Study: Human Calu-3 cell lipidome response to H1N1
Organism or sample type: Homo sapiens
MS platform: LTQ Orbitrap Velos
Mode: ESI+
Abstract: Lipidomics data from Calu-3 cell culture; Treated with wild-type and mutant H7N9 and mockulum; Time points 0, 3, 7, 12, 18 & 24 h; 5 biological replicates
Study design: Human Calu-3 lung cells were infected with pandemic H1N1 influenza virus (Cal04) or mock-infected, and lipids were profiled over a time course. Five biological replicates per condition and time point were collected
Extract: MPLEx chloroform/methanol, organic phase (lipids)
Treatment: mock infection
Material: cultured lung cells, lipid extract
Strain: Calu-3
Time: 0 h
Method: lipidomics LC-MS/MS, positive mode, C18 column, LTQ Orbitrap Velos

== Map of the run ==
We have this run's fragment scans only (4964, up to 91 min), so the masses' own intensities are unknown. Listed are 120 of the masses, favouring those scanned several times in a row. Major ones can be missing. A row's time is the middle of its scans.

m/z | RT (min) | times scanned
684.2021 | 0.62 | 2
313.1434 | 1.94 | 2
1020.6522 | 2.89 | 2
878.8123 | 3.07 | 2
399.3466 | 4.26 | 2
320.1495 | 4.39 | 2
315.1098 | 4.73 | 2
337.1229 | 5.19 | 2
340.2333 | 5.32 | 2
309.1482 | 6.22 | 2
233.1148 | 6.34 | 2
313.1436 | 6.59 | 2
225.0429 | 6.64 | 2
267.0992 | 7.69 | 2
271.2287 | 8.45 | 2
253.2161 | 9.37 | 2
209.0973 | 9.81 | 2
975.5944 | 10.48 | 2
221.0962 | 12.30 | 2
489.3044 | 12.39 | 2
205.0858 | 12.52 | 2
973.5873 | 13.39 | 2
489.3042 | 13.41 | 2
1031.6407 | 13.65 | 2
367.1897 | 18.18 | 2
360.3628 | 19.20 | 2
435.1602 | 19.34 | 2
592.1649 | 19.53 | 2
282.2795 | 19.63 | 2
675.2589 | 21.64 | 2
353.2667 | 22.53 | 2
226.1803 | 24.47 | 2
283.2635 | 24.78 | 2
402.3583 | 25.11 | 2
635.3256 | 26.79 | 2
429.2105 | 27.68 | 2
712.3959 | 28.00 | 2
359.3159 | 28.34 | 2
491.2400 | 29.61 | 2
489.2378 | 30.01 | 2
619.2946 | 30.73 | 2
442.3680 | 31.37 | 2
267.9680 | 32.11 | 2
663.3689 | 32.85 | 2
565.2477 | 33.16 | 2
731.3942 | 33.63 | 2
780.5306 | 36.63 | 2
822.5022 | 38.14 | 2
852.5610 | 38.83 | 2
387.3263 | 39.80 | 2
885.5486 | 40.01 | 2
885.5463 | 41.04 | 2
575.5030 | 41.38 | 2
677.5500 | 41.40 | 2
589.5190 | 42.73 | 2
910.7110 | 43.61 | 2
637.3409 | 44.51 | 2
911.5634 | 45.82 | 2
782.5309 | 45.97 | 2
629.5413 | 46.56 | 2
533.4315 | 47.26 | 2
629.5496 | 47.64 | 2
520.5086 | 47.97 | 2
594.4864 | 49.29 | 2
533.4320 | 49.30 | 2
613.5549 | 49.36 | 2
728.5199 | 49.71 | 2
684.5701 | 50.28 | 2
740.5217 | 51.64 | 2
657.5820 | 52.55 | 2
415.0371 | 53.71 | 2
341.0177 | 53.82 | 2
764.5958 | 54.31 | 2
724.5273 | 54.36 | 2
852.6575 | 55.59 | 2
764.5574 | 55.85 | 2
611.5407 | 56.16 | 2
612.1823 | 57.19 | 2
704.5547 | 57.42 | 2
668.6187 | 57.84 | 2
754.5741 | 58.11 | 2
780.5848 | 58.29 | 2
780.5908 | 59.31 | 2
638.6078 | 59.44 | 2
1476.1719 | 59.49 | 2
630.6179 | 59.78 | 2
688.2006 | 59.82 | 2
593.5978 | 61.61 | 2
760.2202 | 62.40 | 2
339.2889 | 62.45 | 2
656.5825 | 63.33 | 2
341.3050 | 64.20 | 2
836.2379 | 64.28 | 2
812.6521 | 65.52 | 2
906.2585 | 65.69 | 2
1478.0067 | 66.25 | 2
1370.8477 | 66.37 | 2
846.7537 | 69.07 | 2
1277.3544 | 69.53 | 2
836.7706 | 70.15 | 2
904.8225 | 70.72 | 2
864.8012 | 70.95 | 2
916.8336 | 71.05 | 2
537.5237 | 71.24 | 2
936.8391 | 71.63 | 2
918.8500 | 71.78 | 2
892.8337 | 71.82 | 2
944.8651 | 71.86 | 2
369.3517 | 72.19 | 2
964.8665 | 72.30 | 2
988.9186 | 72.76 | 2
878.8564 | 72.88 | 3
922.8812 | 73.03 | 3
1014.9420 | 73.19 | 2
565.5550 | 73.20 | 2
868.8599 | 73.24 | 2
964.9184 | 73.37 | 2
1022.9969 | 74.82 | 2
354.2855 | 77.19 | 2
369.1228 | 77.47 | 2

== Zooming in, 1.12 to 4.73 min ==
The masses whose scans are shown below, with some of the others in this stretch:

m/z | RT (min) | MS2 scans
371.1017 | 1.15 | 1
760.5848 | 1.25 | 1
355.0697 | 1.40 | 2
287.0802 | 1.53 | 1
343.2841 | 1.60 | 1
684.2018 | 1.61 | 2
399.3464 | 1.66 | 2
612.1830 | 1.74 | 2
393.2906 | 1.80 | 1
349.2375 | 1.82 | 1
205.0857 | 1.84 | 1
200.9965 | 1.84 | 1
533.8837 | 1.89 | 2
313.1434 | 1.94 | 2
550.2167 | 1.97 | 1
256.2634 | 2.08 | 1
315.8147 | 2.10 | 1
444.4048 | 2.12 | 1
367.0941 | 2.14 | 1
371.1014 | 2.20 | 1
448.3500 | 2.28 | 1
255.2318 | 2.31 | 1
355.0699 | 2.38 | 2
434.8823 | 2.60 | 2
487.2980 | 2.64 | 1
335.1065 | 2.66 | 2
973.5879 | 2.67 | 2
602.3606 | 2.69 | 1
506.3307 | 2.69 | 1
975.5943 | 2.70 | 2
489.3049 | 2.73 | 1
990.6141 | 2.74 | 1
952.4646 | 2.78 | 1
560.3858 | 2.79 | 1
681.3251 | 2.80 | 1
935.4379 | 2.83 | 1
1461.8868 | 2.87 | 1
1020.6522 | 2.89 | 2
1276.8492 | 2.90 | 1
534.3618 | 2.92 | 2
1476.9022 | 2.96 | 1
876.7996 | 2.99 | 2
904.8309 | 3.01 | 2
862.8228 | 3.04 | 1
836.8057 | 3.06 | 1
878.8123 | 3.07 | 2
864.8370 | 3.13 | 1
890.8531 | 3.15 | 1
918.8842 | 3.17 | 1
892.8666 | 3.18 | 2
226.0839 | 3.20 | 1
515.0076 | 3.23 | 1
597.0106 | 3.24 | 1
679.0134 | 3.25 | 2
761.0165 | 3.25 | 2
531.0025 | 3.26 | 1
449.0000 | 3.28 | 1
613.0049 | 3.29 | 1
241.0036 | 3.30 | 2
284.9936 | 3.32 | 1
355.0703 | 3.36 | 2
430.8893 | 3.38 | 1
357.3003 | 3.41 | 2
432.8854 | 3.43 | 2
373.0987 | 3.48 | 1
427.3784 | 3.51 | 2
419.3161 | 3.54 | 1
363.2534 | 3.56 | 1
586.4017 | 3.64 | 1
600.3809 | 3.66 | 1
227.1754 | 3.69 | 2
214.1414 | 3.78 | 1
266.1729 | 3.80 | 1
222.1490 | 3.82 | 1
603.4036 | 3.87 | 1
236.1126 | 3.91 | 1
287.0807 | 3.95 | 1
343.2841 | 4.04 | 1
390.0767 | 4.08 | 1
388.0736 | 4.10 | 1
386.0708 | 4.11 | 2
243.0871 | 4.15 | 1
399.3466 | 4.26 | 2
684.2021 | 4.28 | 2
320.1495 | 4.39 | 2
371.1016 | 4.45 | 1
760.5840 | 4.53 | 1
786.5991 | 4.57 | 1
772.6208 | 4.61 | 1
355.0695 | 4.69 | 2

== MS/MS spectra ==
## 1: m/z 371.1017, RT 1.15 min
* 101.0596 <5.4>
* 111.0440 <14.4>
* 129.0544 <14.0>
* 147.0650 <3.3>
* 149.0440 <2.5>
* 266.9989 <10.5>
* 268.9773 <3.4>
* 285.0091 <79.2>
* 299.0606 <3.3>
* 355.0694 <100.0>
Low-mass fragments fit 111.0440 C6H7O2+, 101.0596 C5H9O2+.

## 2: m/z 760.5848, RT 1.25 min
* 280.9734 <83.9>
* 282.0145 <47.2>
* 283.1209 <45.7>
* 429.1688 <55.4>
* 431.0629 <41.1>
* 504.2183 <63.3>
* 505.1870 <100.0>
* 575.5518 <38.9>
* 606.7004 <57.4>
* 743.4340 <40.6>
Ion formula probably C42H83NO8P+. Some main peaks are unassigned, so the spectrum may be mixed.

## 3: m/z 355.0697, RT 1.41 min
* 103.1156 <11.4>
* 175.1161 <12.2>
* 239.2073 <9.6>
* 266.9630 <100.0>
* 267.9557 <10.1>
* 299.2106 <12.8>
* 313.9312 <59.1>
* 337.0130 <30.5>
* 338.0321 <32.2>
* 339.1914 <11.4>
Likely siloxane background ion. A better scan would help confirm this. Estimated probability 0.93.

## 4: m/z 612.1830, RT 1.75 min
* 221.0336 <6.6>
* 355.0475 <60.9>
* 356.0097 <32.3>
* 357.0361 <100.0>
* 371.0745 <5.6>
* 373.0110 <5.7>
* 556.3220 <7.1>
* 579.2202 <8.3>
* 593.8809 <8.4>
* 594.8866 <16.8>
Likely siloxane background ion. A better scan would help confirm this. Estimated probability 0.93.

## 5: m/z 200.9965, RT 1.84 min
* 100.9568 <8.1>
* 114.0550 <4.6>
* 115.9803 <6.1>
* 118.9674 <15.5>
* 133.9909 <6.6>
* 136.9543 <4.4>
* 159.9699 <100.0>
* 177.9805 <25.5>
Likely inorganic or metal-containing ion. Estimated probability 0.80.

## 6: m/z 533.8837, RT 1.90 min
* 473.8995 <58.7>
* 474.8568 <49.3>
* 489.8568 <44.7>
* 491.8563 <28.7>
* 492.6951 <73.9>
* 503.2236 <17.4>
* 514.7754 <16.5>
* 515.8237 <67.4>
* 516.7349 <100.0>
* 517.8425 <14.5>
Likely inorganic or metal-containing ion. Estimated probability 0.65.

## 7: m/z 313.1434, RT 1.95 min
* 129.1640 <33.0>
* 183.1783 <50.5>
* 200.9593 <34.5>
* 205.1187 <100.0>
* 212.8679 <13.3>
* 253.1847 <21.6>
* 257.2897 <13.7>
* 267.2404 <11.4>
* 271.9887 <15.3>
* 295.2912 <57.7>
Ion formula probably C19H21O4+. A better scan would help confirm this. Some main peaks are unassigned, so the spectrum may be mixed.

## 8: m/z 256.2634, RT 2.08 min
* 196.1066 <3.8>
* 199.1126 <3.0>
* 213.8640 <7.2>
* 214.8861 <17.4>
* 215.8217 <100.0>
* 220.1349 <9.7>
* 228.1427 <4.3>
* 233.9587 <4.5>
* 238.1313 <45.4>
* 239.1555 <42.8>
Ion formula probably C16H34NO+. Some main peaks are unassigned, so the spectrum may be mixed.

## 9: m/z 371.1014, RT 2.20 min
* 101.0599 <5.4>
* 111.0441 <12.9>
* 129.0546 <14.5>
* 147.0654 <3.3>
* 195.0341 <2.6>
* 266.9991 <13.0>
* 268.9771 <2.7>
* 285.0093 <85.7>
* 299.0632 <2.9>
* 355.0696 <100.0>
Low-mass fragments fit 129.0546 C6H9O3+, 111.0441 C6H7O2+, 101.0599 C5H9O2+.

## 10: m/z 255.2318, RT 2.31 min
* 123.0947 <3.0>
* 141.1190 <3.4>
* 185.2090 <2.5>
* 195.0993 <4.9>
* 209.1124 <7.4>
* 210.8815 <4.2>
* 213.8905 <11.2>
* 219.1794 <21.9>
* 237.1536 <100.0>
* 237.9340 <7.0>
Ion formula probably C16H31O2+. Some main peaks are unassigned, so the spectrum may be mixed.

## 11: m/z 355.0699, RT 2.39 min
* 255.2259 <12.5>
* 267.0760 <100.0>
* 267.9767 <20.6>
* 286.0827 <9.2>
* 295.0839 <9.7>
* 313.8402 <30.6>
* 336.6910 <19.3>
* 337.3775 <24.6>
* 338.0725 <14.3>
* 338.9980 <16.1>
Likely siloxane background ion. A better scan would help confirm this. Estimated probability 0.93.

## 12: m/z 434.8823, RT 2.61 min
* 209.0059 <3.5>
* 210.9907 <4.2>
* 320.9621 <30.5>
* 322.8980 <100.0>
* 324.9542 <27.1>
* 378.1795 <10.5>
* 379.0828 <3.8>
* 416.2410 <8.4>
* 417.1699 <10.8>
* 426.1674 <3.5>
Likely inorganic or metal-containing ion. A better scan would help confirm this. Estimated probability 0.78.

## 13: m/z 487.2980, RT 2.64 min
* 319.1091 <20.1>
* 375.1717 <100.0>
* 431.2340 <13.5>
Ion C29H44O4P+, likely [M+H]+ of C29H43O4P; structure open. Estimated probability 0.94. Class: Organic phosphoric acids and derivatives.
Annotated peaks: 319.1091 C17H20O4P+ (C12H24 lost) | 375.1717 C21H28O4P+ (C8H16 lost) | 431.2340 C25H36O4P+ (C4H8 lost)
Chance of each structure for C29H43O4P [M+H]+: CC(C)(C)c1cc2c(c(C(C)(C)C)c1)OP(=O)(O)Oc1c(cc(C(C)(C)C)cc1C(C)(C)C)C2 (0.33) | CC(C)(C)c1ccc2c(C(C)(C)C)c1Cc1c(C(C)(C)C)ccc(c1C(C)(C)C)OP(=O)(O)O2 (0.04) | COP1(=O)Oc2c(cc(C(C)(C)C)cc2C(C)(C)C)-c2cc(C(C)(C)C)cc(C(C)(C)C)c2O1 (0.04) | CC(C)(C)c1cc2c(c(C(C)(C)C)c1)Cc1c(cc(C(C)(C)C)cc1C(C)(C)C)OP(=O)(O)O2 (0.04) | something else (0.55)

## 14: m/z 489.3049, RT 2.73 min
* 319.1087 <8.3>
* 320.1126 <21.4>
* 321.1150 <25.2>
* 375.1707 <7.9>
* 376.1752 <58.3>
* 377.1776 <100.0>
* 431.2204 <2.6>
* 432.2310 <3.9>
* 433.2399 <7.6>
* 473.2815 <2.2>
Ion formula probably C29H44O4P+. The selected precursor is its M+2 isotope peak.

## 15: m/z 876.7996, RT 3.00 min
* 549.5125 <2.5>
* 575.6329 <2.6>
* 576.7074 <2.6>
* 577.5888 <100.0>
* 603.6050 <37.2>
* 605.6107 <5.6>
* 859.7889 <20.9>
Ion formula C55H106NO6+; adduct and structure open.

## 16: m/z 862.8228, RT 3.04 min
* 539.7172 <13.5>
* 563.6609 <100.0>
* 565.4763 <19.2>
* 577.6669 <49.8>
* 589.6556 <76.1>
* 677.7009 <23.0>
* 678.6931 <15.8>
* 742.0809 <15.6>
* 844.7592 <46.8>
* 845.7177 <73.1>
Ion formula probably C55H108NO5+. A better scan would help confirm this.

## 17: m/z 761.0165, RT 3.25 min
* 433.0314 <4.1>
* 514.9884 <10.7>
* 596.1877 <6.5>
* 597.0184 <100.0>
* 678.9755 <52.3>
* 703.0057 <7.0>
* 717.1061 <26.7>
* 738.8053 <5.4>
Likely salt cluster ion: C18H27O18Na10+. A better scan would help confirm this. Estimated probability 0.84.

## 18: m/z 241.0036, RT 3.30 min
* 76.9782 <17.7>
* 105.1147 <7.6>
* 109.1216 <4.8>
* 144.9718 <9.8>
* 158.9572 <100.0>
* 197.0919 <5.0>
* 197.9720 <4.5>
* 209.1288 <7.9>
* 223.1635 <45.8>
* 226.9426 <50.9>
Likely inorganic or metal-containing ion. A better scan would help confirm this. Estimated probability 0.78.

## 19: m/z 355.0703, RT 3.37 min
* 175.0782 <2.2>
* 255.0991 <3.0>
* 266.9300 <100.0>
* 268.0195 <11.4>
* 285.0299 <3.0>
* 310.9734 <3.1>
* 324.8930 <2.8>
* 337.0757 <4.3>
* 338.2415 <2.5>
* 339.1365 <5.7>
Likely siloxane background ion. A better scan would help confirm this. Estimated probability 0.93.

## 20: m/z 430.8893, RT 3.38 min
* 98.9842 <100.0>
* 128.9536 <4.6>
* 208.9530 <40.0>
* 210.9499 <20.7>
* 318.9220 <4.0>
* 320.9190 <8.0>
Likely inorganic or metal-containing ion. Estimated probability 0.80.

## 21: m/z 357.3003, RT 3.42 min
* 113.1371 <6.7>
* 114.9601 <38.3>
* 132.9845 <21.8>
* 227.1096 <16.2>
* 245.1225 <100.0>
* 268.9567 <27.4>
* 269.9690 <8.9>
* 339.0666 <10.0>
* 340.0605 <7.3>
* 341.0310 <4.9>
Ion formula probably C21H41O4+. A better scan would help confirm this. Some main peaks are unassigned, so the spectrum may be mixed.

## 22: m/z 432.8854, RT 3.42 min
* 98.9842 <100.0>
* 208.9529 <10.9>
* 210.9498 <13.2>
Likely inorganic or metal-containing ion. Estimated probability 0.80.

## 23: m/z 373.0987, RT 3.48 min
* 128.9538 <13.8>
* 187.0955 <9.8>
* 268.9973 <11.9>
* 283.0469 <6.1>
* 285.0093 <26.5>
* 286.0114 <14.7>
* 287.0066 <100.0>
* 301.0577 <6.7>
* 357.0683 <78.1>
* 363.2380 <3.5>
Ranked ion formulas (unconfirmed): C13H17N4O9+ 0.15.

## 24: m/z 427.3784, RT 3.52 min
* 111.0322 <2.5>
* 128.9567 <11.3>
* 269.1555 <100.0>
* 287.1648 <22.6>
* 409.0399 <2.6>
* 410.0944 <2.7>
Ion formula C26H51O4+; adduct and structure open. A better scan would help confirm this. Some main peaks are unassigned, so the spectrum may be mixed.

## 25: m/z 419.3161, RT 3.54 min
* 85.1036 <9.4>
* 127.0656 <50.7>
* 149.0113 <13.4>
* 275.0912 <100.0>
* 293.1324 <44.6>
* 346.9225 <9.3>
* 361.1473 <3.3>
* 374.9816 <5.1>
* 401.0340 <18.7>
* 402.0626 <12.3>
Ion formula probably C26H43O4+. A better scan would help confirm this. Some main peaks are unassigned, so the spectrum may be mixed.

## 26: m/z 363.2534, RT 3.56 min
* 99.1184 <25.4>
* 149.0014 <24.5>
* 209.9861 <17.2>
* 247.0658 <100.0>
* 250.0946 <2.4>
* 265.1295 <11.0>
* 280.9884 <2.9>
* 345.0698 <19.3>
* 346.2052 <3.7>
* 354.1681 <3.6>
Ion formula probably C22H35O4+. A better scan would help confirm this. Some main peaks are unassigned, so the spectrum may be mixed.

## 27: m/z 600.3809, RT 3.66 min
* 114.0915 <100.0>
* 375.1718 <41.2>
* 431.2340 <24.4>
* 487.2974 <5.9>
Low-mass fragments fit 114.0915 C6H12NO+. Ranked ion formulas (unconfirmed): C35H55NO5P+ 0.31.

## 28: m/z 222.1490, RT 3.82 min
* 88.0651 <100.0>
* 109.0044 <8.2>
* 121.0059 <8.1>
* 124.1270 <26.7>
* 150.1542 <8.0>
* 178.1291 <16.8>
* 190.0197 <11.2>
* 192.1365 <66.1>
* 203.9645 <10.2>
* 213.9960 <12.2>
Ion formula probably C13H20NO2+. Some main peaks are unassigned, so the spectrum may be mixed.

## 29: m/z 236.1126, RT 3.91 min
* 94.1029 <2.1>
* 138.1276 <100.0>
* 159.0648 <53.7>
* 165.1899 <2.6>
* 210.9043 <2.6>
Ranked ion formulas (unconfirmed): C9H18NO6+ 0.11.

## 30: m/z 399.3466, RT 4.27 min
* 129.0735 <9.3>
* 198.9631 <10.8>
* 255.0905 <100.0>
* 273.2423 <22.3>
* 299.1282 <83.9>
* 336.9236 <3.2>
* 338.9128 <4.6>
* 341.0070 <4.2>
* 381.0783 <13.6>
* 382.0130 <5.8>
Ion formula probably C24H47O4+. Some main peaks are unassigned, so the spectrum may be mixed.

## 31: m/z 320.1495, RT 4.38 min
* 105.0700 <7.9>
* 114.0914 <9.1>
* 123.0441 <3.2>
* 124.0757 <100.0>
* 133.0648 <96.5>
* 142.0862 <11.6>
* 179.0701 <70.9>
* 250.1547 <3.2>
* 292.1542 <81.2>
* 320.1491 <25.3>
Ion formula C17H22NO5+; adduct and structure open. Estimated probability 0.98.
Annotated peaks: 105.0700 C8H9+ | 114.0914 C6H12NO+ | 124.0757 C7H10NO+ (C10H12O4 lost) | 133.0648 C9H9O+ (C8H13NO4 lost) | 142.0862 C7H12NO2+ (C10H10O3 lost) | 179.0701 C10H11O3+ (C7H11NO2 lost) | 292.1542 C16H22NO4+ (CO lost) | 320.1491 C17H22NO5+ (precursor)

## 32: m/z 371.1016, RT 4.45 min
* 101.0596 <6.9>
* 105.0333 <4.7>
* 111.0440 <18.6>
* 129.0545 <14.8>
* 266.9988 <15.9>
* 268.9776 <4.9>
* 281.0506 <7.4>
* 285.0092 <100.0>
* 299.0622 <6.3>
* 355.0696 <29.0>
Low-mass fragments fit 129.0545 C6H9O3+, 111.0440 C6H7O2+, 101.0596 C5H9O2+.

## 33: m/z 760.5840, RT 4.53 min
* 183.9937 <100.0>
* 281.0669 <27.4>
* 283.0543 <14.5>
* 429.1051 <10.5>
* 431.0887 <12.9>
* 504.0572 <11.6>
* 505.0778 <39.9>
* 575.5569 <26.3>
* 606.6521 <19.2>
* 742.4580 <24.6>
Tentatively the lipid PC 34:1 (C42H82NO8P, [M+H]+).

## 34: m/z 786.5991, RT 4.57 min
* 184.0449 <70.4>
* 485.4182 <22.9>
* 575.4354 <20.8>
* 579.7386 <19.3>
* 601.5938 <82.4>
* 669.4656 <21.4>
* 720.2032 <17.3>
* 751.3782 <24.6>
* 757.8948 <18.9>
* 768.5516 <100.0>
Ion formula probably C44H85NO8P+.

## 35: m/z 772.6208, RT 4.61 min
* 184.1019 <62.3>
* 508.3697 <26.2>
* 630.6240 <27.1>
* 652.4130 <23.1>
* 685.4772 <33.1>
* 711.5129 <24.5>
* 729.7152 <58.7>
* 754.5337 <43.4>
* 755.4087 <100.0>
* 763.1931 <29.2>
Ion formula probably C44H87NO7P+. Some main peaks are unassigned, so the spectrum may be mixed.

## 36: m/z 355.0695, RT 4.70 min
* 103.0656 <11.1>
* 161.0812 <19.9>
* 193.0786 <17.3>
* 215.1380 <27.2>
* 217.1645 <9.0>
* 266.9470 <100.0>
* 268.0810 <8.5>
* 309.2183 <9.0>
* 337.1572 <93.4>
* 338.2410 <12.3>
Likely siloxane background ion. A better scan would help confirm this. Estimated probability 0.93.

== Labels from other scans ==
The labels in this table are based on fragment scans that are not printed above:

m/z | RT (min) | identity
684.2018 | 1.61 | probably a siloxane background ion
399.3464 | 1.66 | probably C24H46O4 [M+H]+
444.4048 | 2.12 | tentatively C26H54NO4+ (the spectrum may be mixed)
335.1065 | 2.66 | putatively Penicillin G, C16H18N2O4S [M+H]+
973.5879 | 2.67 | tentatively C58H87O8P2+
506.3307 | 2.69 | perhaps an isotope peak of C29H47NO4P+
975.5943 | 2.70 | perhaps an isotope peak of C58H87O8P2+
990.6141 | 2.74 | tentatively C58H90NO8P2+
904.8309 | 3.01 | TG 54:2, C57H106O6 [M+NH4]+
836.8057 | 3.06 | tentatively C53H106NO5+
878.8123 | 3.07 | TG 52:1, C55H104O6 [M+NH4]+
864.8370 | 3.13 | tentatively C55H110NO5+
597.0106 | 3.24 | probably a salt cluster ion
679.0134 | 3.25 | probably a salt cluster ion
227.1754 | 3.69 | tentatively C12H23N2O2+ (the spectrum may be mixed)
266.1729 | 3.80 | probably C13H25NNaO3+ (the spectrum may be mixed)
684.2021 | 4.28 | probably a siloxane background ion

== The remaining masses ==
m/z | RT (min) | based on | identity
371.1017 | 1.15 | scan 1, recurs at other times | unknown (perhaps background, or a peak's tail)
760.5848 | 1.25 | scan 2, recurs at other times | tentatively C42H83NO8P+ (the spectrum may be mixed) (perhaps background, or a peak's tail)
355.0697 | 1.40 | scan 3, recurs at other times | probably a siloxane background ion (perhaps background, or a peak's tail)
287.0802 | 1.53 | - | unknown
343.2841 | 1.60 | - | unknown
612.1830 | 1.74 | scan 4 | probably a siloxane background ion
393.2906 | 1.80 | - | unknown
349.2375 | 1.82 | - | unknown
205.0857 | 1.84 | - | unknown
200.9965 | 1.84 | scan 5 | probably an inorganic or metal-containing ion
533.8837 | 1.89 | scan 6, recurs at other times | probably an inorganic or metal-containing ion (perhaps background, or a peak's tail)
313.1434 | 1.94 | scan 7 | tentatively C19H21O4+ (the spectrum may be mixed)
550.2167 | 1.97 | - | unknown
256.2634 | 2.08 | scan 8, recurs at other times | tentatively C16H34NO+ (the spectrum may be mixed) (perhaps background, or a peak's tail)
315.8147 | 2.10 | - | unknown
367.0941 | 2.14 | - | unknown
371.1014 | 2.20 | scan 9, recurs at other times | unknown (perhaps background, or a peak's tail)
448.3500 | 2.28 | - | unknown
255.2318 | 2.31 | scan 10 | tentatively C16H31O2+ (the spectrum may be mixed)
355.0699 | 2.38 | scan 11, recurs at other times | probably a siloxane background ion (perhaps background, or a peak's tail)
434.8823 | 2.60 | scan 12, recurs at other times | probably an inorganic or metal-containing ion (perhaps background, or a peak's tail)
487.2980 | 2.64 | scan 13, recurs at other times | probably C29H43O4P [M+H]+ (perhaps background, or a peak's tail)
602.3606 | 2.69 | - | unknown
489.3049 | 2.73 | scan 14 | perhaps an isotope peak of C29H44O4P+
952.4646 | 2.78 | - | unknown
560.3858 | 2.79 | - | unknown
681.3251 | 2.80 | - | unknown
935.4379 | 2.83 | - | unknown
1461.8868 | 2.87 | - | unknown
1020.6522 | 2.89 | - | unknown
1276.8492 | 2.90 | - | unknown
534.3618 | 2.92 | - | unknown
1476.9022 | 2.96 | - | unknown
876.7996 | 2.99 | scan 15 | probably C55H106NO6+
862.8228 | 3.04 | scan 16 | tentatively C55H108NO5+
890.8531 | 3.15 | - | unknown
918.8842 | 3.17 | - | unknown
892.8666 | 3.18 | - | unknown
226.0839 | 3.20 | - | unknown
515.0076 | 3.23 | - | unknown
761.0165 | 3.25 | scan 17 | probably a salt cluster ion
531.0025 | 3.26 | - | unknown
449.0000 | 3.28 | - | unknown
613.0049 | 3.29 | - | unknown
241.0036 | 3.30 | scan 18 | probably an inorganic or metal-containing ion
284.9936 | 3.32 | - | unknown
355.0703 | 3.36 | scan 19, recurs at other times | probably a siloxane background ion (perhaps background, or a peak's tail)
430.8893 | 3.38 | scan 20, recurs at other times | probably an inorganic or metal-containing ion (perhaps background, or a peak's tail)
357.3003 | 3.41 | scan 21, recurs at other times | tentatively C21H41O4+ (the spectrum may be mixed) (perhaps background, or a peak's tail)
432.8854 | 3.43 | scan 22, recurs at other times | probably an inorganic or metal-containing ion (perhaps background, or a peak's tail)
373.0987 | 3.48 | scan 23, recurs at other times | unknown (perhaps background, or a peak's tail)
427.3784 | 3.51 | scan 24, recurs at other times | probably C26H51O4+ (the spectrum may be mixed) (perhaps background, or a peak's tail)
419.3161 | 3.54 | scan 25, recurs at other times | tentatively C26H43O4+ (the spectrum may be mixed) (perhaps background, or a peak's tail)
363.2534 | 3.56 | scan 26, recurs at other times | tentatively C22H35O4+ (the spectrum may be mixed) (perhaps background, or a peak's tail)
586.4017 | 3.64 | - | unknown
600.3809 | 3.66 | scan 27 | unknown
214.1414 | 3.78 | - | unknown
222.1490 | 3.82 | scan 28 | tentatively C13H20NO2+ (the spectrum may be mixed)
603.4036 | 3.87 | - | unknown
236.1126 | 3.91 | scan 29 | unknown
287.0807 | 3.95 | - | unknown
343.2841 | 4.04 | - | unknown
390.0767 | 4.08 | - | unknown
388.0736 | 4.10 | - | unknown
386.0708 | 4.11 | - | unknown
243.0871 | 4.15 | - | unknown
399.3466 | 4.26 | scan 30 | tentatively C24H47O4+ (the spectrum may be mixed)
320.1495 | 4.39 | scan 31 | C17H22NO5+
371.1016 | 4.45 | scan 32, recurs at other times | unknown (perhaps background, or a peak's tail)
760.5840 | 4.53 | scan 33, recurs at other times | tentatively PC 34:1, C42H82NO8P [M+H]+ (perhaps background, or a peak's tail)
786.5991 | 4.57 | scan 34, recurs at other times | tentatively C44H85NO8P+ (perhaps background, or a peak's tail)
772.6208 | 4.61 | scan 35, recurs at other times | tentatively C44H87NO7P+ (the spectrum may be mixed) (perhaps background, or a peak's tail)
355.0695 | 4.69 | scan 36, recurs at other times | probably a siloxane background ion (perhaps background, or a peak's tail)